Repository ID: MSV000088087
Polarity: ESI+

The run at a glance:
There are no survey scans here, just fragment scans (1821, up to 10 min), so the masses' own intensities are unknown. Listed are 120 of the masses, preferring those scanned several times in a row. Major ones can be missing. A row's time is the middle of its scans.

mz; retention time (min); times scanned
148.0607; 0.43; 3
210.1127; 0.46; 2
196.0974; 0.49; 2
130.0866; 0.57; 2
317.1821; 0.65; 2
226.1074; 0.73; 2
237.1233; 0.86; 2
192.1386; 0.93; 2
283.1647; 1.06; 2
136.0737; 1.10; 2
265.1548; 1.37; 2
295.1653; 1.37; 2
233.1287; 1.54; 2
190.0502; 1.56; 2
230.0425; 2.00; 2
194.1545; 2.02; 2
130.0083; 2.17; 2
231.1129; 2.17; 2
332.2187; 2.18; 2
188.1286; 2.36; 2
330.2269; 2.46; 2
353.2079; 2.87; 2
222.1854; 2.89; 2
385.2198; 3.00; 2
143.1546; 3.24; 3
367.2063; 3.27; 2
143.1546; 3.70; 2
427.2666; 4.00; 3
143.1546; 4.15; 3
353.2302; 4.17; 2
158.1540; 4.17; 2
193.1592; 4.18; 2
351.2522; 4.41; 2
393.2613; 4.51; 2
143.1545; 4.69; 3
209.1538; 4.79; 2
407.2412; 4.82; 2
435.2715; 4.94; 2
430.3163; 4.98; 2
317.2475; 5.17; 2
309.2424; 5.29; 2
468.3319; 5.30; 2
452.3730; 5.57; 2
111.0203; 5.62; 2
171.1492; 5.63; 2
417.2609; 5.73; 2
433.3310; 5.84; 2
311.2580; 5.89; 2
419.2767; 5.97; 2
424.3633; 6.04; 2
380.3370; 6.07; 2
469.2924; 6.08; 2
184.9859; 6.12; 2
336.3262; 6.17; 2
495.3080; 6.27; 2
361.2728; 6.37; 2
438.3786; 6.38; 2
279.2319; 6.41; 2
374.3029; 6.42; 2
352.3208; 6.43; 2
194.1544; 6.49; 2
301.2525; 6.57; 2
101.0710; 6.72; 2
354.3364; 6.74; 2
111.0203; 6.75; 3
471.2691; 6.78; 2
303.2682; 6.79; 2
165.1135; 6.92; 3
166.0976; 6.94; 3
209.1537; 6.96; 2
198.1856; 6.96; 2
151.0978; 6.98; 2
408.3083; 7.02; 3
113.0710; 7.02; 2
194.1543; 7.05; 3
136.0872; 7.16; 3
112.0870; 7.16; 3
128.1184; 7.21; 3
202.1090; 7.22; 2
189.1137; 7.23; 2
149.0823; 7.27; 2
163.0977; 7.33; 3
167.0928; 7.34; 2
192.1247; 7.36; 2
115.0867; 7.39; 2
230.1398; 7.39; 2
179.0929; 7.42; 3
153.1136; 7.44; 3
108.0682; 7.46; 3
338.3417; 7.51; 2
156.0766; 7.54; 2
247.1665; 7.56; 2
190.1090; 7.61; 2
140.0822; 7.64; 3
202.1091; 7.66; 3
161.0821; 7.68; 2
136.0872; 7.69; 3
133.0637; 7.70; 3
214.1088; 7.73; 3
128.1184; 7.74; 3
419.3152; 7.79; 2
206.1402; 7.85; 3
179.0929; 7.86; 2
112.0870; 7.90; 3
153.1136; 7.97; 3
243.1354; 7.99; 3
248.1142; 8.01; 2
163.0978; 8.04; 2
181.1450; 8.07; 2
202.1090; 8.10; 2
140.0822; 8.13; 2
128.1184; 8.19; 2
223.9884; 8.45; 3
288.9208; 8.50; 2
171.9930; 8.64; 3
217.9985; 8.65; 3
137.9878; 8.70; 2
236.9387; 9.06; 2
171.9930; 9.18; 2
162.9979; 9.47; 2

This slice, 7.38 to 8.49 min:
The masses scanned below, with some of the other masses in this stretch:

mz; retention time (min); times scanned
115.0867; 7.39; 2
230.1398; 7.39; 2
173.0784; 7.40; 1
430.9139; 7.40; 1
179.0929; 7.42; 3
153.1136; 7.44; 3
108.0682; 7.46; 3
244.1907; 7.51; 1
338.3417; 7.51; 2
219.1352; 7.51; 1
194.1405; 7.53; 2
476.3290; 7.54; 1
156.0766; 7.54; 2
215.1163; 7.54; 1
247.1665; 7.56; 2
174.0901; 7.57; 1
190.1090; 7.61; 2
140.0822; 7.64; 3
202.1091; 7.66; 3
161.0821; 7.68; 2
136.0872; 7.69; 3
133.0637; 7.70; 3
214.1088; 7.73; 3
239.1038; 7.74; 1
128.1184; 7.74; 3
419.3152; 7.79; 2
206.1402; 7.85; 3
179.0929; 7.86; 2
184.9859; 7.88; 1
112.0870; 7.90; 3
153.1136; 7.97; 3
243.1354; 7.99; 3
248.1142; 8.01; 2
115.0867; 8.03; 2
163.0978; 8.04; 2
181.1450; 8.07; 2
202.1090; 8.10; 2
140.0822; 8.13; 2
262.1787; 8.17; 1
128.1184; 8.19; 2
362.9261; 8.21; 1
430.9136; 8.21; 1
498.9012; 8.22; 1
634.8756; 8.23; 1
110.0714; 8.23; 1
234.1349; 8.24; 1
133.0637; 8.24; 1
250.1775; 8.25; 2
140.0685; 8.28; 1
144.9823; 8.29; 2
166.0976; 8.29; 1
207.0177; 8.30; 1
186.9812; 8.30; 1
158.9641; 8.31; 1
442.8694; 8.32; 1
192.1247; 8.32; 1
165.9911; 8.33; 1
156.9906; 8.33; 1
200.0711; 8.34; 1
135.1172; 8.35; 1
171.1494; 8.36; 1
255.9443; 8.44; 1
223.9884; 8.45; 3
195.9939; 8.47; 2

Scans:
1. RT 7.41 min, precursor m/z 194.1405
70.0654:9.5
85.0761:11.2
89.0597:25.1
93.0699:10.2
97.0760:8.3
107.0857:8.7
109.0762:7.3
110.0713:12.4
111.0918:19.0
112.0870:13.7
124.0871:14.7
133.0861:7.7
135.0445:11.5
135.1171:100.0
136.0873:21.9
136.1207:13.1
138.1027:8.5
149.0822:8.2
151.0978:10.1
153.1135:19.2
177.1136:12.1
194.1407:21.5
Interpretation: Neutral losses: NH3 to 177.1136. Tentative composition C9H16N5+. This ion alone may not settle the call.

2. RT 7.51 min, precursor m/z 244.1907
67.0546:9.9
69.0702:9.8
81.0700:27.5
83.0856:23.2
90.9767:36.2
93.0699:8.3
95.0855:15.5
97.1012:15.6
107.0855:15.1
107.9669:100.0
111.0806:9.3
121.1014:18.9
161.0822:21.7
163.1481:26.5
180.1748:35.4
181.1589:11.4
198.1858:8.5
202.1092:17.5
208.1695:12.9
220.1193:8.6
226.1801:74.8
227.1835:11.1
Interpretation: Neutral losses: H2O to 226.1801, 2 H2O to 208.1695, CH2O2 + H2O to 180.1748. Ion C13H26NO3+, likely [M+H]+ of C13H25NO3; structure open. (p = 0.93). Likely class: Fatty Acyls.
Structure candidates for C13H25NO3 [M+H]+, most likely first:
- 13-amino-13-oxotridecanoic acid, NC(=O)CCCCCCCCCCCC(=O)O (in silico) 13%
- N-Undecanoylglycine, CCCCCCCCCCC(=O)NCC(=O)O 5%
- something else 82%

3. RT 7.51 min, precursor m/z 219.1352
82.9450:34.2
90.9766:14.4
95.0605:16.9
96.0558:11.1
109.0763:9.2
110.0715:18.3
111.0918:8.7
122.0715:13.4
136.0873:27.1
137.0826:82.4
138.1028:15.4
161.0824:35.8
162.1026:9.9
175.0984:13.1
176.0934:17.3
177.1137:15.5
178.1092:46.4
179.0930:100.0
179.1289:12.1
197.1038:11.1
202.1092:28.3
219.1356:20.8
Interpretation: Neutral losses: NH3 to 202.1092. Ion formula C10H15N6+; adduct and structure open. This scan alone may not settle the call. (p = 0.95)

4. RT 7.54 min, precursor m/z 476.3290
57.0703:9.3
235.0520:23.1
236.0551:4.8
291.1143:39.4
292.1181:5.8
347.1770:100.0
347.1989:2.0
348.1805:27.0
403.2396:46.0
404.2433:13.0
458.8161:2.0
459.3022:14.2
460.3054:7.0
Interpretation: Neutral losses: NH3 to 459.3022. [M+NH4]+ of C28H43O3P; best candidate, uncertain: bis(2,4-ditert-butylphenyl) hydrogen phosphite, CC(C)(C)c1ccc(OP(O)Oc2ccc(C(C)(C)C)cc2C(C)(C)C)c(C(C)(C)C)c1. (p = 0.59). Likely class: Benzene and substituted derivatives.
Structure candidates for C28H43O3P [M+NH4]+, most likely first:
- bis(2,4-ditert-butylphenyl) hydrogen phosphite, CC(C)(C)c1ccc(OP(O)Oc2ccc(C(C)(C)C)cc2C(C)(C)C)c(C(C)(C)C)c1 59%
- something else 41%

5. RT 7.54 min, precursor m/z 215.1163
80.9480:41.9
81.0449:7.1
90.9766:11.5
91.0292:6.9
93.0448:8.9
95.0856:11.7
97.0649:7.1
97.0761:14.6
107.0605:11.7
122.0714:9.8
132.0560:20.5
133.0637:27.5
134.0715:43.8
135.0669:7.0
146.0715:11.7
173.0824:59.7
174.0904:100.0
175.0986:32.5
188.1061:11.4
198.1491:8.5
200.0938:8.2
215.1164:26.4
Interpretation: Neutral losses: HCN to 188.1061. Small ions: 173.0824 C9H9N4+, 146.0715 C8H8N3+, 107.0605 C6H7N2+, 97.0761 C5H9N2+, 95.0856 C7H11+.

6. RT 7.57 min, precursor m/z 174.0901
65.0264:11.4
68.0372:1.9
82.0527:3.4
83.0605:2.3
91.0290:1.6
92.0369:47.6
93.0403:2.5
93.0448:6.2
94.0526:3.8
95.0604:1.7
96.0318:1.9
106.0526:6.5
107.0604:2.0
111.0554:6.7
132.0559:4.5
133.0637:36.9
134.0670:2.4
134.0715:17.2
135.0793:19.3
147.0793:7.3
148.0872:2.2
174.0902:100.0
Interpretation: Neutral losses: HCN to 147.0793. Small ions: 134.0715 C7H8N3+, 132.0559 C7H6N3+.

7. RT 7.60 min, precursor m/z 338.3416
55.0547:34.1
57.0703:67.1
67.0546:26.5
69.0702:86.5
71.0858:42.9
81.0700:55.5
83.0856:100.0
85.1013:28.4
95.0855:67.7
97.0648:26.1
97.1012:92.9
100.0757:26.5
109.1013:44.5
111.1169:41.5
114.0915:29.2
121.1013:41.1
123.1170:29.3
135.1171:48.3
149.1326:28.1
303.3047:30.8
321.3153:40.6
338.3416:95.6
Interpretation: Neutral losses: NH3 to 321.3153, H2O + NH3 to 303.3047. Ion C22H44NO+, likely [M+H]+ of C22H43NO; structure open. (p = 0.94) Likely class: Fatty Acyls.

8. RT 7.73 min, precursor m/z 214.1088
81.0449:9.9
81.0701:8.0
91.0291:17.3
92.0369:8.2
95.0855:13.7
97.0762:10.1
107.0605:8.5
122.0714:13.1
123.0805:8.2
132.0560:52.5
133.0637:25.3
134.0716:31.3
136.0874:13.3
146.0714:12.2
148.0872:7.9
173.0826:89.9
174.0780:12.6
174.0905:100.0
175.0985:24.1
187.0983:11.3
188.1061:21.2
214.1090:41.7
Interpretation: Neutral losses: HCN to 187.0983. Ion formula C11H12N5+; adduct and structure open. This scan alone may not settle the call. (p = 0.94)

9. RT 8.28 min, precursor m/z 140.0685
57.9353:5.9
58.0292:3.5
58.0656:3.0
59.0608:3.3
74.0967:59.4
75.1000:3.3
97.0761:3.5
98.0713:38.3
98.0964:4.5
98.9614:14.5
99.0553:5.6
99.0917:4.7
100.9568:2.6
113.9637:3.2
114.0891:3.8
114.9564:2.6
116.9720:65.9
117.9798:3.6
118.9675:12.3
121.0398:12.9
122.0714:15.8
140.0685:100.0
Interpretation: Small ions: 99.0553 C4H7N2O+, 98.0713 C4H8N3+, 59.0608 C2H7N2+, 58.0292 C2H4NO+.

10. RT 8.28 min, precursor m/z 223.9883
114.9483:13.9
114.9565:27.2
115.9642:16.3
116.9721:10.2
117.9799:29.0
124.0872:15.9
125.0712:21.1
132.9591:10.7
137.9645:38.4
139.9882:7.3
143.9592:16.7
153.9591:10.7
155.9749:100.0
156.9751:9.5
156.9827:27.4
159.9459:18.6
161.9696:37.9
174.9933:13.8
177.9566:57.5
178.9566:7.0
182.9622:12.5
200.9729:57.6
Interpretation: Likely inorganic or metal-containing ion. (p = 0.80)

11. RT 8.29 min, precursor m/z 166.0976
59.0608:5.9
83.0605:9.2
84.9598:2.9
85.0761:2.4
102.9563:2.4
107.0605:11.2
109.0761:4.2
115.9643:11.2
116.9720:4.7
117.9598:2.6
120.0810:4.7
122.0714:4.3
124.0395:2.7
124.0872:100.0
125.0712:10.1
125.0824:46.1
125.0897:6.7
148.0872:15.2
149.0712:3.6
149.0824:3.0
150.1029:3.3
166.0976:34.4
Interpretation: Neutral losses: H2O to 148.0872, C2H2O to 124.0872. Assigned ions: 148.0872 C8H10N3+, 125.0712 C6H9N2O+, 124.0872 C6H10N3+, 107.0605 C6H7N2+. Ion C8H12N3O+, likely [M+H]+ of C8H11N3O; structure open. (p = 0.88).
Structure candidates for C8H11N3O [M+H]+, most likely first:
- N-(2,5-dimethylpyrimidin-4-yl)acetamide, CC(=O)Nc1nc(C)ncc1C (in silico) 9%
- CC(=O)Nc1cnc(C)nc1C (in silico) 4%
- CC(=O)Nc1nc(C)cnc1C (in silico) 4%
- something else 83%

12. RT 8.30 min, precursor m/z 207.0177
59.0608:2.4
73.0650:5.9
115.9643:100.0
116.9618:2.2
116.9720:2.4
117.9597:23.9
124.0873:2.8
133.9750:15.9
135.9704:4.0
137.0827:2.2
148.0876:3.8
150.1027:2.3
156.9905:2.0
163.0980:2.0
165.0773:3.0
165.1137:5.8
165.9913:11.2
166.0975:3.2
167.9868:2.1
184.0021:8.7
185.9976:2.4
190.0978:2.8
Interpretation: Likely inorganic or metal-containing ion. (p = 0.80)

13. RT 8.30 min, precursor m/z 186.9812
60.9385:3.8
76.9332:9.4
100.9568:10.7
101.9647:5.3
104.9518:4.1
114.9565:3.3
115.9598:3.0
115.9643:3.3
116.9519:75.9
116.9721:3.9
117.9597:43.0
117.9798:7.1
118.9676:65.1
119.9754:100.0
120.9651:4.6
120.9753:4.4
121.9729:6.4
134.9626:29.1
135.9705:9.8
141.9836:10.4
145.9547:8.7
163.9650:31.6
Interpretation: Likely inorganic or metal-containing ion. (p = 0.80)

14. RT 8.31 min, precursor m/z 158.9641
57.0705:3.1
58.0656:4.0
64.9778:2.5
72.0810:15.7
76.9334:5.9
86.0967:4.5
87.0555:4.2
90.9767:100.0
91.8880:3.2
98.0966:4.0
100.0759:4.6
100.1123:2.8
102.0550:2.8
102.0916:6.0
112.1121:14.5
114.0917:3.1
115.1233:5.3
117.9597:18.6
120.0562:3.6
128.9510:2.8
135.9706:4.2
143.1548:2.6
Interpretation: Likely salt cluster ion. This scan alone may not settle the call. (p = 0.78)

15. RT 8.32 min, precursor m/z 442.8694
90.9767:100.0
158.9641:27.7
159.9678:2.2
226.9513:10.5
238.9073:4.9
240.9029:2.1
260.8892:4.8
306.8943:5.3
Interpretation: Likely inorganic or metal-containing ion. (p = 0.80)

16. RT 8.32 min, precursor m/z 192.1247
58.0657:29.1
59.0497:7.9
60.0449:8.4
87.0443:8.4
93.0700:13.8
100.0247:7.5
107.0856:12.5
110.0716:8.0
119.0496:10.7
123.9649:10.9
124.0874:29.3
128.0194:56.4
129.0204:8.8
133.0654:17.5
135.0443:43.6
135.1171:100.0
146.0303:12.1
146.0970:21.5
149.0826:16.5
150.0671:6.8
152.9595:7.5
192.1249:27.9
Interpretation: Ion formula C9H14N5+; adduct and structure open. This scan alone may not settle the call. Some main peaks are unassigned, so the spectrum may be mixed.

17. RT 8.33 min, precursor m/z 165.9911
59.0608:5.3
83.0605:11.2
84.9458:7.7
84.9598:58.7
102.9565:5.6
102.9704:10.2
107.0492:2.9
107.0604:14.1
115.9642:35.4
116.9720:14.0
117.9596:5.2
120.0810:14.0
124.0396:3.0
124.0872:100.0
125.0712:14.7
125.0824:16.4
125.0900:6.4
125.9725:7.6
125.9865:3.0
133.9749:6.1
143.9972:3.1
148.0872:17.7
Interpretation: Likely inorganic or metal-containing ion. This scan alone may not settle the call. (p = 0.78)

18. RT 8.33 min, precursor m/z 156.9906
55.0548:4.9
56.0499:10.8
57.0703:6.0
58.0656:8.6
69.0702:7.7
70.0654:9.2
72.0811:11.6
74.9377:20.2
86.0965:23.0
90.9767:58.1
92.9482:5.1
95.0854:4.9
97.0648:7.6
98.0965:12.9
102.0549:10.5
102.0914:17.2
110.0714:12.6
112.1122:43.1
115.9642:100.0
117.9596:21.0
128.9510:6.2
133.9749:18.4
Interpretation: Likely inorganic or metal-containing ion. This scan alone may not settle the call. (p = 0.78)

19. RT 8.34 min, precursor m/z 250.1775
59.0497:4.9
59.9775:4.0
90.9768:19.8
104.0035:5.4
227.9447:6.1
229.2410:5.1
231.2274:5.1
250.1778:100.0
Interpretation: Tentative composition C13H25NNaO2+. This ion alone may not settle the call.

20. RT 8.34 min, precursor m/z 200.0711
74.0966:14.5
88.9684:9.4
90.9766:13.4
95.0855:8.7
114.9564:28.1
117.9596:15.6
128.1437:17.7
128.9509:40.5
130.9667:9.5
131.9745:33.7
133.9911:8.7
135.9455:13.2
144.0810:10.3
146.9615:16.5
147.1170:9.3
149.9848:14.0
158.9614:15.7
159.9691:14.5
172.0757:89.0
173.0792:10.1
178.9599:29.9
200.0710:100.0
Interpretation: Neutral losses: CO to 172.0757. Tentative composition C12H10NO2+. This spectrum alone may not be enough to confirm it. Some main peaks are unassigned, so the spectrum may be mixed.

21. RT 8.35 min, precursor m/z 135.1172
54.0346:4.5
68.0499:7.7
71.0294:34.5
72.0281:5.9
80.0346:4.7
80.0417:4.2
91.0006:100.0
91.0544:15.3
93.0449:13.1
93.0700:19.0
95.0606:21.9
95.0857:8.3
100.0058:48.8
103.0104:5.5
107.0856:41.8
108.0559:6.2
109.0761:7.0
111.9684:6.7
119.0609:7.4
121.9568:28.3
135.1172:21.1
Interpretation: Neutral losses: C2H4 to 107.0856, C3H6 to 93.0700. Tentative composition C10H15+. This spectrum alone may not be enough to confirm it. Some main peaks are unassigned, so the spectrum may be mixed.

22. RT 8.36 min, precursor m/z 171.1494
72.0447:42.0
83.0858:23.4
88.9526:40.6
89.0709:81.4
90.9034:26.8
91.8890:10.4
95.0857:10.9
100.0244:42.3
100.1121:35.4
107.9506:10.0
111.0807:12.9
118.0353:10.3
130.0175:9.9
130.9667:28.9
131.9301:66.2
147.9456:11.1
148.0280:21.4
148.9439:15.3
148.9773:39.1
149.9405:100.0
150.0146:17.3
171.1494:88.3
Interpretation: Fragment formulas: 100.1121 C6H14N+, 89.0709 C3H9N2O+, 83.0858 C6H11+, 72.0447 C3H6NO+. Tentative composition C9H19N2O+. Some main peaks are unassigned, so the spectrum may be mixed.

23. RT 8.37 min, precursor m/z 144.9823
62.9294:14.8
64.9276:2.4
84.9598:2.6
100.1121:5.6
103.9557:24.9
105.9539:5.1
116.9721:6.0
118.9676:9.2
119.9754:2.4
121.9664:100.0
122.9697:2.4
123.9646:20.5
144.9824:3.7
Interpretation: Likely inorganic or metal-containing ion. (p = 0.80)

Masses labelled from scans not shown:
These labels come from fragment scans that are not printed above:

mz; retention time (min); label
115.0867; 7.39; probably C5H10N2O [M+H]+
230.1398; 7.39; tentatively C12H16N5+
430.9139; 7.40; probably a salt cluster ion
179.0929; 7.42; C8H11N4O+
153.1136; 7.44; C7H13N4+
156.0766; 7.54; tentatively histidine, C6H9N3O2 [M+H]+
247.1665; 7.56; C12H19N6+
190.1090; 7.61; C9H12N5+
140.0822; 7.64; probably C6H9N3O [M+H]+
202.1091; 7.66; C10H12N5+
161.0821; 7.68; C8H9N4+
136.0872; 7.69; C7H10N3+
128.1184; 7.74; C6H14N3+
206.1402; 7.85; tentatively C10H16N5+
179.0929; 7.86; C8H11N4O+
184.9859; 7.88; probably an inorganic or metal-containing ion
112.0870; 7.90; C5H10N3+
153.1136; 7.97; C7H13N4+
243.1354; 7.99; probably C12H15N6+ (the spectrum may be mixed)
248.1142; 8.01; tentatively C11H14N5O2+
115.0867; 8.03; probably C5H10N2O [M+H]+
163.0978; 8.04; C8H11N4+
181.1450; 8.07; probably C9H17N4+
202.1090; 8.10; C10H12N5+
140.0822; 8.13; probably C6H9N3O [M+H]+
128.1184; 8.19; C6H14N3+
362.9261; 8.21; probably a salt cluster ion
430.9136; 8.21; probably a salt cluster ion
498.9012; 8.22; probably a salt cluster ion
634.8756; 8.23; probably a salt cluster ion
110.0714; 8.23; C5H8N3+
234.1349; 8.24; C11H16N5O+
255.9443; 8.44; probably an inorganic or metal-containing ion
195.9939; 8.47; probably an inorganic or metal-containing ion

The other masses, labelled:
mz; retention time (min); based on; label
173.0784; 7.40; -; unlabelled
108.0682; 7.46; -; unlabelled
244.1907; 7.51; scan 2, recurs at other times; probably C13H25NO3 [M+H]+ (perhaps background, or a peak's tail)
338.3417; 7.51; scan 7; probably C22H43NO [M+H]+
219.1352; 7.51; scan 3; probably C10H15N6+
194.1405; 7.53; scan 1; tentatively C9H16N5+
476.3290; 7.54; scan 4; tentatively bis(2,4-ditert-butylphenyl) hydrogen phosphite, C28H43O3P [M+NH4]+, usually a lab contaminant
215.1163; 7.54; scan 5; unlabelled
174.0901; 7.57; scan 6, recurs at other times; unlabelled (perhaps background, or a peak's tail)
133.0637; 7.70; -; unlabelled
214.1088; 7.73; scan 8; probably C11H12N5+
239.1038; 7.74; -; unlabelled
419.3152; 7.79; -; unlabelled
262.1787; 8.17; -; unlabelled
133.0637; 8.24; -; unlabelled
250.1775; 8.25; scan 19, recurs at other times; tentatively C13H25NNaO2+ (perhaps background, or a peak's tail)
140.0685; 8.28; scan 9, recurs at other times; unlabelled (perhaps background, or a peak's tail)
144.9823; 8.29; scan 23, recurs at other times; probably an inorganic or metal-containing ion (perhaps background, or a peak's tail)
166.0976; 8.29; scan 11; probably C8H11N3O [M+H]+
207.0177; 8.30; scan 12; probably an inorganic or metal-containing ion
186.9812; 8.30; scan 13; probably an inorganic or metal-containing ion
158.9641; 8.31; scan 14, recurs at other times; probably a salt cluster ion (perhaps background, or a peak's tail)
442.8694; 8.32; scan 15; probably an inorganic or metal-containing ion
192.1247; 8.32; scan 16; probably C9H14N5+ (the spectrum may be mixed)
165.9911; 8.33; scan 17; probably an inorganic or metal-containing ion
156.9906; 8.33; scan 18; probably an inorganic or metal-containing ion
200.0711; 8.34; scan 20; tentatively C12H10NO2+ (the spectrum may be mixed)
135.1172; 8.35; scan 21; tentatively C10H15+ (the spectrum may be mixed)
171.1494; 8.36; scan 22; tentatively C9H19N2O+ (the spectrum may be mixed)
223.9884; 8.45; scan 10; probably an inorganic or metal-containing ion